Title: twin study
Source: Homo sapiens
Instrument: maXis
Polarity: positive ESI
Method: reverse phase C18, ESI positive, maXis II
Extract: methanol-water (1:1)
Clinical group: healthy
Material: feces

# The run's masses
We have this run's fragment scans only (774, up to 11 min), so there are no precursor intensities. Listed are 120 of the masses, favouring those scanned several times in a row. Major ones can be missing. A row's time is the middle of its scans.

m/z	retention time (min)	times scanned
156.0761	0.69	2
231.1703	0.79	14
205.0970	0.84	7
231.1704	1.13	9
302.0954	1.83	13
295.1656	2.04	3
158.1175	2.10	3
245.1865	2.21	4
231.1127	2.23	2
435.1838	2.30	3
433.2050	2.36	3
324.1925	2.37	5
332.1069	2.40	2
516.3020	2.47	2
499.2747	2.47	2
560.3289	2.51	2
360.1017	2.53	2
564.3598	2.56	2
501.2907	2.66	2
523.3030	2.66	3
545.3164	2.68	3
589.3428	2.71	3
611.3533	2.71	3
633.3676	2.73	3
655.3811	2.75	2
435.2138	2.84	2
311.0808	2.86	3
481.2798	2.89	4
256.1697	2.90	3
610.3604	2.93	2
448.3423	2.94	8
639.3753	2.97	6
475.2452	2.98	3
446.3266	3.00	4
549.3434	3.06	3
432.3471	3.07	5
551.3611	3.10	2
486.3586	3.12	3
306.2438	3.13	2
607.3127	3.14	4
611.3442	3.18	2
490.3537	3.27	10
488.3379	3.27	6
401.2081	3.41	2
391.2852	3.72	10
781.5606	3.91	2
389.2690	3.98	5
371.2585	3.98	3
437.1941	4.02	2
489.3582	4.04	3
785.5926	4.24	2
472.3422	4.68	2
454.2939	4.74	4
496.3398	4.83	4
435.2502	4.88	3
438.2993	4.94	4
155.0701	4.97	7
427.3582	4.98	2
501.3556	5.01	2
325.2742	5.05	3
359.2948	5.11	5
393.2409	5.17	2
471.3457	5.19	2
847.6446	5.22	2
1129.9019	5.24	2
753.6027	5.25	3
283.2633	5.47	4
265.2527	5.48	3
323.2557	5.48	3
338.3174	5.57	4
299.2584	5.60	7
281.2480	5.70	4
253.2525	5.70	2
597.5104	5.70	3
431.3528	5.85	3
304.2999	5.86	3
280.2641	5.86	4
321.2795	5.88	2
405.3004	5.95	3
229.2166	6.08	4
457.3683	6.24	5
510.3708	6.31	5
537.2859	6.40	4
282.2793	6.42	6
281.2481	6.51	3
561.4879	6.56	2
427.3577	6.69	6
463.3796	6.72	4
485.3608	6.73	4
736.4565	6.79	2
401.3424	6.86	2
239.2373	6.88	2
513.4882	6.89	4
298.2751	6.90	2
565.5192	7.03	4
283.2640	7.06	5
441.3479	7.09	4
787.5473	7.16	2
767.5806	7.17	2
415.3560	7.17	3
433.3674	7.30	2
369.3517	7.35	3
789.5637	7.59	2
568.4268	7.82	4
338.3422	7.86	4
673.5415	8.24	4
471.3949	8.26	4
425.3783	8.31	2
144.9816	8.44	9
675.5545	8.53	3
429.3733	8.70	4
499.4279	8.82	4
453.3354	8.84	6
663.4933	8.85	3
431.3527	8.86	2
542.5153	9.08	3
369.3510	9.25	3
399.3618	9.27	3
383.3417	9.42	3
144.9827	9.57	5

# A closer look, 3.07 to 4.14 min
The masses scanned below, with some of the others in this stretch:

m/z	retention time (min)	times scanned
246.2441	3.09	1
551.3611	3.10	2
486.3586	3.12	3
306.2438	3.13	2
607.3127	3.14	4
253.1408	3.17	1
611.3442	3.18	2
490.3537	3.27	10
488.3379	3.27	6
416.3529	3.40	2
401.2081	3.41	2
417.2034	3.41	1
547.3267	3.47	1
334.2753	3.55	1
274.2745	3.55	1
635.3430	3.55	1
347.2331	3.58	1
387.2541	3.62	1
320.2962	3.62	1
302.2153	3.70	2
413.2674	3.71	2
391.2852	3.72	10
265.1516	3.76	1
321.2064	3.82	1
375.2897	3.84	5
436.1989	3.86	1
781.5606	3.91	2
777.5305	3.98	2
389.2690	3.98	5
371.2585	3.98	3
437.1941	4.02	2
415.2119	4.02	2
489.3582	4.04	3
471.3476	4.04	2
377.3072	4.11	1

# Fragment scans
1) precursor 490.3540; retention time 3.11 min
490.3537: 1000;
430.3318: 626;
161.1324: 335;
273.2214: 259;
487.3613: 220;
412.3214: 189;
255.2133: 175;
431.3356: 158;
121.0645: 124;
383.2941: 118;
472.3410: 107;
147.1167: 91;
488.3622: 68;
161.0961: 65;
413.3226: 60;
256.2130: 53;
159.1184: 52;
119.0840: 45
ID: Ion C29H48NO5+, likely [M+H]+ of C29H47NO5; structure open. Class: Steroids and steroid derivatives.
Peak assignments:
  121.0645 = C8H9O+
  147.1167 = C11H15+
  161.0961 = C11H13O+
  161.1324 = C12H17+
  273.2214 = C19H29O+
  383.2941 = C26H39O2+
  412.3214 = C27H42NO2+ loss of C2H6O3
  430.3318 = C27H44NO3+ loss of C2H4O2
  472.3410 = C29H46NO4+ loss of H2O
  490.3537 = precursor
Candidates for C29H47NO5 [M+H]+, with the chance of each:
  0.15 CC(=O)OC1CC(CO)CNC12OC1CC3C4CCC5CC(O)CCC5(C)C4CCC3(C)C1C2C (in silico)
  0.03 CC(=O)OC1CCC2(C)C(CCC3C2CCC2(C)C3CC3OC4(NCC(CO)CC4O)C(C)C32)C1 (in silico)
  0.82 none of these

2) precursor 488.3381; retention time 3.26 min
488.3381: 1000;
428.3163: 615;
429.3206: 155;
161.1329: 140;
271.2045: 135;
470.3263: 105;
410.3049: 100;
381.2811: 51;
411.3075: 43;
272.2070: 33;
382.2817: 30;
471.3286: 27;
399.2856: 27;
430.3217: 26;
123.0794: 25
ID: Ion C29H46NO5+, likely [M+H]+ of C29H45NO5; structure open. Class: Steroids and steroid derivatives.
Peak assignments:
  123.0794 = C8H11O+
  161.1329 = C12H17+
  271.2045 = C19H27O+
  410.3049 = C27H40NO2+ loss of C2H6O3
  428.3163 = C27H42NO3+ loss of C2H4O2
  470.3263 = C29H44NO4+ loss of H2O
  488.3381 = precursor

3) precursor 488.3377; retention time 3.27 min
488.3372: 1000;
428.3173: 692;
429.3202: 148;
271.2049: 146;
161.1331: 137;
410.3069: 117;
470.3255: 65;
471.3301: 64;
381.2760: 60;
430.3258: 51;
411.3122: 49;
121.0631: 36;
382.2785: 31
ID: Ion C29H46NO5+, likely [M+H]+ of C29H45NO5; structure open. Class: Steroids and steroid derivatives.
Peak assignments:
  161.1331 = C12H17+
  271.2049 = C19H27O+
  381.2760 = C26H37O2+
  410.3069 = C27H40NO2+ loss of C2H6O3
  428.3173 = C27H42NO3+ loss of C2H4O2
  470.3255 = C29H44NO4+ loss of H2O
  488.3372 = precursor

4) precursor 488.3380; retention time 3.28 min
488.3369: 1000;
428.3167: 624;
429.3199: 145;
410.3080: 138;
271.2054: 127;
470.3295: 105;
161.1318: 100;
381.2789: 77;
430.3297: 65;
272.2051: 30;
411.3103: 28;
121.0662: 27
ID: Ion C29H46NO5+, likely [M+H]+ of C29H45NO5; structure open. Class: Steroids and steroid derivatives.
Peak assignments:
  161.1318 = C12H17+
  271.2054 = C19H27O+
  381.2789 = C26H37O2+
  428.3167 = C27H42NO3+ loss of C2H4O2
  430.3297 = C27H44NO3+ loss of C2H2O2
  488.3369 = precursor

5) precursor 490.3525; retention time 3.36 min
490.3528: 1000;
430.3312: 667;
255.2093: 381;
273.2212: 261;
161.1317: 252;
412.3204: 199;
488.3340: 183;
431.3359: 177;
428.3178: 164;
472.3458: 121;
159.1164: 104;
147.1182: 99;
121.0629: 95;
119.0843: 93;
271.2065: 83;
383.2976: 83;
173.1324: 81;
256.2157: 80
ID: Ion C29H48NO5+, likely [M+H]+ of C29H47NO5; structure open. Class: Steroids and steroid derivatives.
Peak assignments:
  119.0843 = C9H11+
  159.1164 = C12H15+
  161.1317 = C12H17+
  173.1324 = C13H17+
  255.2093 = C19H27+
  271.2065 = C19H27O+
  273.2212 = C19H29O+
  412.3204 = C27H42NO2+ loss of C2H6O3
  430.3312 = C27H44NO3+ loss of C2H4O2
  490.3528 = precursor
Candidates for C29H47NO5 [M+H]+, with the chance of each:
  0.15 CC(=O)OC1CC(CO)CNC12OC1CC3C4CCC5CC(O)CCC5(C)C4CCC3(C)C1C2C (in silico)
  0.03 CC(=O)OC1CCC2(C)C(CCC3C2CCC2(C)C3CC3OC4(NCC(CO)CC4O)C(C)C32)C1 (in silico)
  0.82 none of these

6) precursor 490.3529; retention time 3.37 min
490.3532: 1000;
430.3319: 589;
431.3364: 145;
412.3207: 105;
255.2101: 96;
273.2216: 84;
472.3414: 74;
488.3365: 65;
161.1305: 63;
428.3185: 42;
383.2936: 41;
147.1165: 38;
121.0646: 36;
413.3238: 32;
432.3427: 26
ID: Ion C29H48NO5+, likely [M+H]+ of C29H47NO5; structure open. Class: Steroids and steroid derivatives.
Peak assignments:
  121.0646 = C8H9O+
  147.1165 = C11H15+
  255.2101 = C19H27+
  273.2216 = C19H29O+
  383.2936 = C26H39O2+
  412.3207 = C27H42NO2+ loss of C2H6O3
  430.3319 = C27H44NO3+ loss of C2H4O2
  472.3414 = C29H46NO4+ loss of H2O
  490.3532 = precursor
Candidates for C29H47NO5 [M+H]+, with the chance of each:
  0.15 CC(=O)OC1CC(CO)CNC12OC1CC3C4CCC5CC(O)CCC5(C)C4CCC3(C)C1C2C (in silico)
  0.03 CC(=O)OC1CCC2(C)C(CCC3C2CCC2(C)C3CC3OC4(NCC(CO)CC4O)C(C)C32)C1 (in silico)
  0.82 none of these

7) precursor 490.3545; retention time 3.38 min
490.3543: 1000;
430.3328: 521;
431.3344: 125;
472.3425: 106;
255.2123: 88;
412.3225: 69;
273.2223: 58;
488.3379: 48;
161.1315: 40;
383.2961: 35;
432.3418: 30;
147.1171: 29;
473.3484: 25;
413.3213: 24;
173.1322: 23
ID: Ion C29H48NO5+, likely [M+H]+ of C29H47NO5; structure open. Class: Steroids and steroid derivatives.
Peak assignments:
  147.1171 = C11H15+
  161.1315 = C12H17+
  173.1322 = C13H17+
  273.2223 = C19H29O+
  383.2961 = C26H39O2+
  412.3225 = C27H42NO2+ loss of C2H6O3
  430.3328 = C27H44NO3+ loss of C2H4O2
  472.3425 = C29H46NO4+ loss of H2O
  490.3543 = precursor
Candidates for C29H47NO5 [M+H]+, with the chance of each:
  0.15 CC(=O)OC1CC(CO)CNC12OC1CC3C4CCC5CC(O)CCC5(C)C4CCC3(C)C1C2C (in silico)
  0.03 CC(=O)OC1CCC2(C)C(CCC3C2CCC2(C)C3CC3OC4(NCC(CO)CC4O)C(C)C32)C1 (in silico)
  0.82 none of these

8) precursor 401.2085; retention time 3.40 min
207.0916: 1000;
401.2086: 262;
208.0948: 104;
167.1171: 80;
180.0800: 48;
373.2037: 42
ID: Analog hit: Pratosartan | CCCc1nc2c(n1Cc1ccc(-c3ccccc3-c3nn[nH]n3)cc1)C(=O)CCCC2 | [M+H]+ | delta -26.0157 | -C2H2. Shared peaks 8, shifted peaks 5. So [M+H]+ of C23H24N6O. Most simply C2H2 fewer, position undetermined. The scaffold is a hypothesis.
Peak assignments:
  167.1171 = C9H15N2O+
  180.0800 = C13H10N+
  207.0916 = C14H11N2+
  401.2086 = precursor

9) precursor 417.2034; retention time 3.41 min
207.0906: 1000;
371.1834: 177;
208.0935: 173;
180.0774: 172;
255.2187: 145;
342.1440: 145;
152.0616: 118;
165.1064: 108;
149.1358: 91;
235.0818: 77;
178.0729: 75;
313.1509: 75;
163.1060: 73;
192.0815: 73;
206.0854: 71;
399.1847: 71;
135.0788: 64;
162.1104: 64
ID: [M+H]+ of C23H24N6O2; best candidate, uncertain: CCCc1nc(CC)c(C(=O)O)n1Cc1ccc(-c2ccccc2-c2nn[nH]n2)cc1. Class: Benzene and substituted derivatives.
Peak assignments:
  152.0616 = C12H8+•
  178.0729 = C7H8N5O+
  180.0774 = C8H10N3O2+
  192.0815 = C14H10N+
  207.0906 = C14H11N2+
Candidates for C23H24N6O2 [M+H]+, with the chance of each:
  0.60 CCCc1nc(CC)c(C(=O)O)n1Cc1ccc(-c2ccccc2-c2nn[nH]n2)cc1
  0.40 none of these

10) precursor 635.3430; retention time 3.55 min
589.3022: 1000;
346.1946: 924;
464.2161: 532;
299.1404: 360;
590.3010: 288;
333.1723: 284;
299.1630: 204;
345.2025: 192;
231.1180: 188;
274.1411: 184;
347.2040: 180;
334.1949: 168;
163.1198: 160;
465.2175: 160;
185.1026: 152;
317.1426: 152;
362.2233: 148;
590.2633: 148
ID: Mass differences fit C2H6O to 589.3022.

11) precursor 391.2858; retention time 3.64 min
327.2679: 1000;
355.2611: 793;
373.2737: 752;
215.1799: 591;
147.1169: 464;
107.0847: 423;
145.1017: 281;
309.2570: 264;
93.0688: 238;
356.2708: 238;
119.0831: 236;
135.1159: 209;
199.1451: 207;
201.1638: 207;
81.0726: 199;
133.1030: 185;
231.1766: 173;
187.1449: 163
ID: [M+H]+ of C24H38O4. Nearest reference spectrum 12-Ketolithocholic acid, C1CC2C(CC(=O)C3(C)C(C(C)CCC(=O)O)CCC23)C2(C)CCC(O)CC12; the fit is partial, so an isomer is as likely. Compound class: Lipids and lipid-like molecules / Steroids and steroid derivatives.
Peak assignments:
  107.0847 = C8H11+
  135.1159 = C10H15+
  145.1017 = C11H13+
  147.1169 = C11H15+
  201.1638 = C15H21+
  215.1799 = C16H23+
  309.2570 = C23H33+
  327.2679 = C23H35O+ loss of CH2O2 + H2O
  355.2611 = C24H35O2+ loss of 2 H2O
  356.2708 = C24H36O2+•
  373.2737 = C24H37O3+ loss of H2O

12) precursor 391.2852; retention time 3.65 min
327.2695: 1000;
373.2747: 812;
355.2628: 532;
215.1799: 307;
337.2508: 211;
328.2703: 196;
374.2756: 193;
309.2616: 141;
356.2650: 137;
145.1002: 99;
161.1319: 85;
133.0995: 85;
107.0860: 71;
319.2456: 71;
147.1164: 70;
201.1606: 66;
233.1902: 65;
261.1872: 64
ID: Formula C24H38O4, ion [M+H]+. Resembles 12-Ketolithocholic acid (CC(CCC(=O)O)C1CCC2C3CCC4CC(O)CCC4(C)C3CC(=O)C12C) but not peak for peak; possibly an isomer. Class: Lipids and lipid-like molecules > Steroids and steroid derivatives.
Peak assignments:
  107.0860 = C8H11+
  145.1002 = C11H13+
  147.1164 = C11H15+
  161.1319 = C12H17+
  215.1799 = C16H23+
  327.2695 = C23H35O+ loss of CH2O2 + H2O
  337.2508 = C24H33O+ loss of 3 H2O
  355.2628 = C24H35O2+ loss of 2 H2O
  373.2747 = C24H37O3+ loss of H2O

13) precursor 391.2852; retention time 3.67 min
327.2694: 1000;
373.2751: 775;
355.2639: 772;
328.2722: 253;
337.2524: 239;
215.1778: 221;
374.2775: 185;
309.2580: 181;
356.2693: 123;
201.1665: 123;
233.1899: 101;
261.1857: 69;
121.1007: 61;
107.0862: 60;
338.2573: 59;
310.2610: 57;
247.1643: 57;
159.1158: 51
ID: Level 3: C24H38O4 | [M+H]+ | 12-Ketolithocholic acid or isomer | C1CC(O)CC2CCC3C(CC(=O)C4(C)C(C(C)CCC(=O)O)CCC34)C12C. Belongs to Lipids and lipid-like molecules > Steroids and steroid derivatives.
Peak assignments:
  107.0862 = C8H11+
  121.1007 = C9H13+
  159.1158 = C12H15+
  215.1778 = C16H23+
  261.1857 = C17H25O2+
  309.2580 = C23H33+
  327.2694 = C23H35O+ loss of CH2O2 + H2O
  337.2524 = C24H33O+ loss of 3 H2O
  355.2639 = C24H35O2+ loss of 2 H2O
  373.2751 = C24H37O3+ loss of H2O

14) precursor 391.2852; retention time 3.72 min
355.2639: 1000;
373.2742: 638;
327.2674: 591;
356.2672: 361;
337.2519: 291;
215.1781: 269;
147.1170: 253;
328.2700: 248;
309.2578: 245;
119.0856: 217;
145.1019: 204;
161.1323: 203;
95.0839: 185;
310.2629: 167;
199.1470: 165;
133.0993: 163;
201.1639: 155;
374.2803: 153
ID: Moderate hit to 12-Ketolithocholic acid, OC1CCC2(C)C(CCC3C2CC(=O)C2(C)C(C(C)CCC(=O)O)CCC32)C1; C24H38O4 as [M+H]+. The formula is firmer than the structure. Compound class: Lipids and lipid-like molecules / Steroids and steroid derivatives.
Peak assignments:
  119.0856 = C9H11+
  145.1019 = C11H13+
  147.1170 = C11H15+
  161.1323 = C12H17+
  199.1470 = C15H19+
  201.1639 = C15H21+
  215.1781 = C16H23+
  309.2578 = C23H33+
  310.2629 = C23H34+•
  327.2674 = C23H35O+ loss of CH2O2 + H2O
  337.2519 = C24H33O+ loss of 3 H2O
  355.2639 = C24H35O2+ loss of 2 H2O
  373.2742 = C24H37O3+ loss of H2O

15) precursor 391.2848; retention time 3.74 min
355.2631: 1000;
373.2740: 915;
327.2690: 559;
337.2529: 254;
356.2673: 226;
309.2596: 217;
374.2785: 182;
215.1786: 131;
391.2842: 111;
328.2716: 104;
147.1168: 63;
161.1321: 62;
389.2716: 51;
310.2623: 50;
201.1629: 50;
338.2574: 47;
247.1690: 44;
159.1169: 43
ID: Level 3: C24H38O4 | [M+H]+ | 12-Ketolithocholic acid or isomer | CC(CCC(=O)O)C1CCC2C3CCC4CC(O)CCC4(C)C3CC(=O)C12C. Class: Lipids and lipid-like molecules / Steroids and steroid derivatives.
Peak assignments:
  161.1321 = C12H17+
  201.1629 = C15H21+
  215.1786 = C16H23+
  247.1690 = C16H23O2+
  327.2690 = C23H35O+ loss of CH2O2 + H2O
  337.2529 = C24H33O+ loss of 3 H2O
  355.2631 = C24H35O2+ loss of 2 H2O
  373.2740 = C24H37O3+ loss of H2O
  391.2842 = precursor

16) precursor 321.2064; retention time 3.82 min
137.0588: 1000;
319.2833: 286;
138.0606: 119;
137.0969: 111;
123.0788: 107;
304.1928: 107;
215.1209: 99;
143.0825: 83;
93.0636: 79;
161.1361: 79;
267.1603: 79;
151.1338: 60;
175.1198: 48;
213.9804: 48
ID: Best ion formula, uncertain: C19H29O4+.
Peak assignments:
  137.0588 = C8H9O2+
Candidates for C19H28O4 [M+H]+, with the chance of each:
  0.13 Gingerdione, CCCCCCCC(=O)CC(=O)CCc1ccc(O)c(OC)c1
  0.87 none of these

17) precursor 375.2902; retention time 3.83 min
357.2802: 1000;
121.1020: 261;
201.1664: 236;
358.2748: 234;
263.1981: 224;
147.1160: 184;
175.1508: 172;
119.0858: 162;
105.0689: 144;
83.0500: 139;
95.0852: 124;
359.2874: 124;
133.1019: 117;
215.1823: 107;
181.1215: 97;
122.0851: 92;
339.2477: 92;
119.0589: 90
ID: The ion is C24H39O3+. Class: Steroids and steroid derivatives.
Peak assignments:
  83.0500 = C5H7O+
  95.0852 = C7H11+
  105.0689 = C8H9+
  119.0858 = C9H11+
  147.1160 = C11H15+
  181.1215 = C11H17O2+
  357.2802 = C24H37O2+ loss of H2O

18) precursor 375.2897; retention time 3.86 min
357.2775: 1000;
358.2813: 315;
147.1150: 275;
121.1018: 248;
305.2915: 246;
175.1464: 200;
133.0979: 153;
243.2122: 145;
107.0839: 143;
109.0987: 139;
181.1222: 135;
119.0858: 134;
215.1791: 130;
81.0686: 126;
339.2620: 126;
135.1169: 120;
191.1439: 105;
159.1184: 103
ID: The ion is C24H39O3+. Class: Steroids and steroid derivatives.
Peak assignments:
  81.0686 = C6H9+
  119.0858 = C9H11+
  121.1018 = C9H13+
  135.1169 = C10H15+
  181.1222 = C11H17O2+
  191.1439 = C13H19O+
  215.1791 = C16H23+
  357.2775 = C24H37O2+ loss of H2O

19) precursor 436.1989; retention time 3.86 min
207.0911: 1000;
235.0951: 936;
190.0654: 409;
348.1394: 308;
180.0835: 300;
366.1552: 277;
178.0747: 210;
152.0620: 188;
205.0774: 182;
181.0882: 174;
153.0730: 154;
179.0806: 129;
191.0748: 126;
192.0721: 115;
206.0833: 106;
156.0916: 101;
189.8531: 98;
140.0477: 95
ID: No confident match or formula.

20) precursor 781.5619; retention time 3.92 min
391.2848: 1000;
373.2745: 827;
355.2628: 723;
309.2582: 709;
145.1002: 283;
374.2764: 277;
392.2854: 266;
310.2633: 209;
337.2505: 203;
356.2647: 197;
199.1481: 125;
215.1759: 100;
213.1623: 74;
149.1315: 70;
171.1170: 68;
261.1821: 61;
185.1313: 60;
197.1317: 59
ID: The ion is C48H77O8+. Class: Steroids and steroid derivatives.
Peak assignments:
  145.1002 = C11H13+
  149.1315 = C11H17+
  171.1170 = C13H15+
  185.1313 = C14H17+
  197.1317 = C15H17+
  199.1481 = C15H19+
  213.1623 = C16H21+
  309.2582 = C23H33+
  337.2505 = C24H33O+
  355.2628 = C24H35O2+
  373.2745 = C24H37O3+
  391.2848 = C24H39O4+

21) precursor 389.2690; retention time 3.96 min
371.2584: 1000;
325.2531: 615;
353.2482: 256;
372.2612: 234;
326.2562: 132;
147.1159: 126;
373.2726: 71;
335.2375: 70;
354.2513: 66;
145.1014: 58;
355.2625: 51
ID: The ion is C24H37O4+. Class: Steroids and steroid derivatives.
Peak assignments:
  145.1014 = C11H13+
  147.1159 = C11H15+
  325.2531 = C23H33O+ loss of CH2O2 + H2O
  335.2375 = C24H31O+ loss of 3 H2O
  353.2482 = C24H33O2+ loss of 2 H2O
  371.2584 = C24H35O3+ loss of H2O

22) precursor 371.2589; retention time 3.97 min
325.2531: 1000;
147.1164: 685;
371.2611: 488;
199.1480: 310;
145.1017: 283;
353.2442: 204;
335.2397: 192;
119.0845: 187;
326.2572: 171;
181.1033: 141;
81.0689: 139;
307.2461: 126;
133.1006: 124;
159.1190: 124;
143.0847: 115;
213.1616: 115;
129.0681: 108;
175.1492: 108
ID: The ion is C24H35O3+. Class: Steroids and steroid derivatives.
Peak assignments:
  81.0689 = C6H9+
  119.0845 = C9H11+
  133.1006 = C10H13+
  143.0847 = C11H11+
  145.1017 = C11H13+
  147.1164 = C11H15+
  199.1480 = C15H19+
  325.2531 = C23H33O+ loss of CH2O2
  371.2611 = precursor

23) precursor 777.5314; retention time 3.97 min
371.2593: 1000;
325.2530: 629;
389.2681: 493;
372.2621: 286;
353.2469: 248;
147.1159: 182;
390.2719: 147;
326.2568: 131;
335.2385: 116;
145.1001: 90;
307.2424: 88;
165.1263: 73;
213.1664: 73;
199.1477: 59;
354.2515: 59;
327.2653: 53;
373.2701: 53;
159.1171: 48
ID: The ion is C48H73O8+. Class: Steroids and steroid derivatives.
Peak assignments:
  145.1001 = C11H13+
  147.1159 = C11H15+
  159.1171 = C12H15+
  165.1263 = C11H17O+
  199.1477 = C15H19+
  307.2424 = C23H31+
  325.2530 = C23H33O+
  353.2469 = C24H33O2+
  371.2593 = C24H35O3+
  389.2681 = C24H37O4+

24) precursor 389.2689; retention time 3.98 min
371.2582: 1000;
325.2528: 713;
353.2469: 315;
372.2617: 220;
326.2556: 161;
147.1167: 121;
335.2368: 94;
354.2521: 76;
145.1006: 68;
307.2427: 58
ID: The ion is C24H37O4+. Class: Steroids and steroid derivatives.
Peak assignments:
  145.1006 = C11H13+
  147.1167 = C11H15+
  307.2427 = C23H31+
  325.2528 = C23H33O+ loss of CH2O2 + H2O
  335.2368 = C24H31O+ loss of 3 H2O
  353.2469 = C24H33O2+ loss of 2 H2O
  371.2582 = C24H35O3+ loss of H2O

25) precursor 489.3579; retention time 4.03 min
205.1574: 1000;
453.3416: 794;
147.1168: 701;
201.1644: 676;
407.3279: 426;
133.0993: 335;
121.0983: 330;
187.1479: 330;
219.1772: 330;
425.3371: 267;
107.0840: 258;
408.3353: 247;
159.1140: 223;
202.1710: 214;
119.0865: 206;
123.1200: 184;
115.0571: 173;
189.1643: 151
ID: The ion is C30H49O5+.

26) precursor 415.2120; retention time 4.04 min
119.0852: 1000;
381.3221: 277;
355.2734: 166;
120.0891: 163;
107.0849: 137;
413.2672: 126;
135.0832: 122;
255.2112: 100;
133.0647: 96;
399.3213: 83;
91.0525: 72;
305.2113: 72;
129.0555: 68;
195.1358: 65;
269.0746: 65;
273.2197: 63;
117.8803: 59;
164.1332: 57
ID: The ion is C24H31O6+.
Peak assignments:
  107.0849 = C8H11+
  119.0852 = C9H11+
  133.0647 = C9H9O+
  255.2112 = C19H27+

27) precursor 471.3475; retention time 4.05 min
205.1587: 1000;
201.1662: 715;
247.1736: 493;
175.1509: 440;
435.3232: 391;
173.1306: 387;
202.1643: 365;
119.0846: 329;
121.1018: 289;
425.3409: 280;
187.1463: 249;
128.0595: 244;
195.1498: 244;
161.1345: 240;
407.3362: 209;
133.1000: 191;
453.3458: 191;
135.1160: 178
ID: The ion is C30H47O4+. Some main peaks are unassigned, so the spectrum may be mixed.

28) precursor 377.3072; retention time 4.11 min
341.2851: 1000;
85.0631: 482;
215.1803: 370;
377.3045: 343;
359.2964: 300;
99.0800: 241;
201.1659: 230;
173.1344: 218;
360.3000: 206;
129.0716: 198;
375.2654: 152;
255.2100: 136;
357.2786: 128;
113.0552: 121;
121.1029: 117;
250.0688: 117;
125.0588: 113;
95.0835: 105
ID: Best ion formula, uncertain: C24H41O3+. This scan alone may not settle the call.

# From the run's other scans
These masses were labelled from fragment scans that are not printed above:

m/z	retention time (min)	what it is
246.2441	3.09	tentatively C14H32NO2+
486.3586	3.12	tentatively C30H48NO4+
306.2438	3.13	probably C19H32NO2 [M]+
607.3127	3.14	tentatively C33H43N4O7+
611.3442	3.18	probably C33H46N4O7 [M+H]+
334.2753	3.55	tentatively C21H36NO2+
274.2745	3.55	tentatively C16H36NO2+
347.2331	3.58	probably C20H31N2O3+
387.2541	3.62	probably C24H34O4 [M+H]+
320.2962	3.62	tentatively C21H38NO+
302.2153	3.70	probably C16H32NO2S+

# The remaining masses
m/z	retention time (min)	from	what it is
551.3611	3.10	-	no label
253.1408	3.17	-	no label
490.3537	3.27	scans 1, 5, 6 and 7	probably C29H47NO5 [M+H]+
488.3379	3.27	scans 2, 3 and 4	probably C29H45NO5 [M+H]+
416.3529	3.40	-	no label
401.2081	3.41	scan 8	probably C23H24N6O [M+H]+
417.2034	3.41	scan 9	tentatively CCCc1nc(CC)c(C(=O)O)n1Cc1ccc(-c2ccccc2-c2nn[nH]n2)cc1, C23H24N6O2 [M+H]+
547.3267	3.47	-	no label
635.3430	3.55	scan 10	no label
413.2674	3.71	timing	probably [M+Na]+ of the molecule that gives 391.2852 (tentatively 12-Ketolithocholic acid or an isomer)
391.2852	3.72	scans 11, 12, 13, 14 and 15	tentatively 12-Ketolithocholic acid or an isomer, C24H38O4 [M+H]+
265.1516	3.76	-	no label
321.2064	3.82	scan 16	tentatively C19H29O4+
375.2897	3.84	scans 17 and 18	C24H39O3+
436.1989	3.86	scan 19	no label
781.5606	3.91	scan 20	C48H77O8+
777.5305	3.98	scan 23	C48H73O8+
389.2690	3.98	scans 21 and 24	C24H37O4+
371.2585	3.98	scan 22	C24H35O3+
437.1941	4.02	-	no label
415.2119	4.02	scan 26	C24H31O6+
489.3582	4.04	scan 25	probably C30H49O5+
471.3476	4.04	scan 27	probably C30H47O4+ (the spectrum may be mixed)
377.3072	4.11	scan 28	tentatively C24H41O3+

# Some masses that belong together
- At 3.72 min, 2 masses probably come from one molecule, tentatively 12-Ketolithocholic acid or an isomer (C24H38O4): 391.2852 [M+H]+ and 413.2674 [M+Na]+.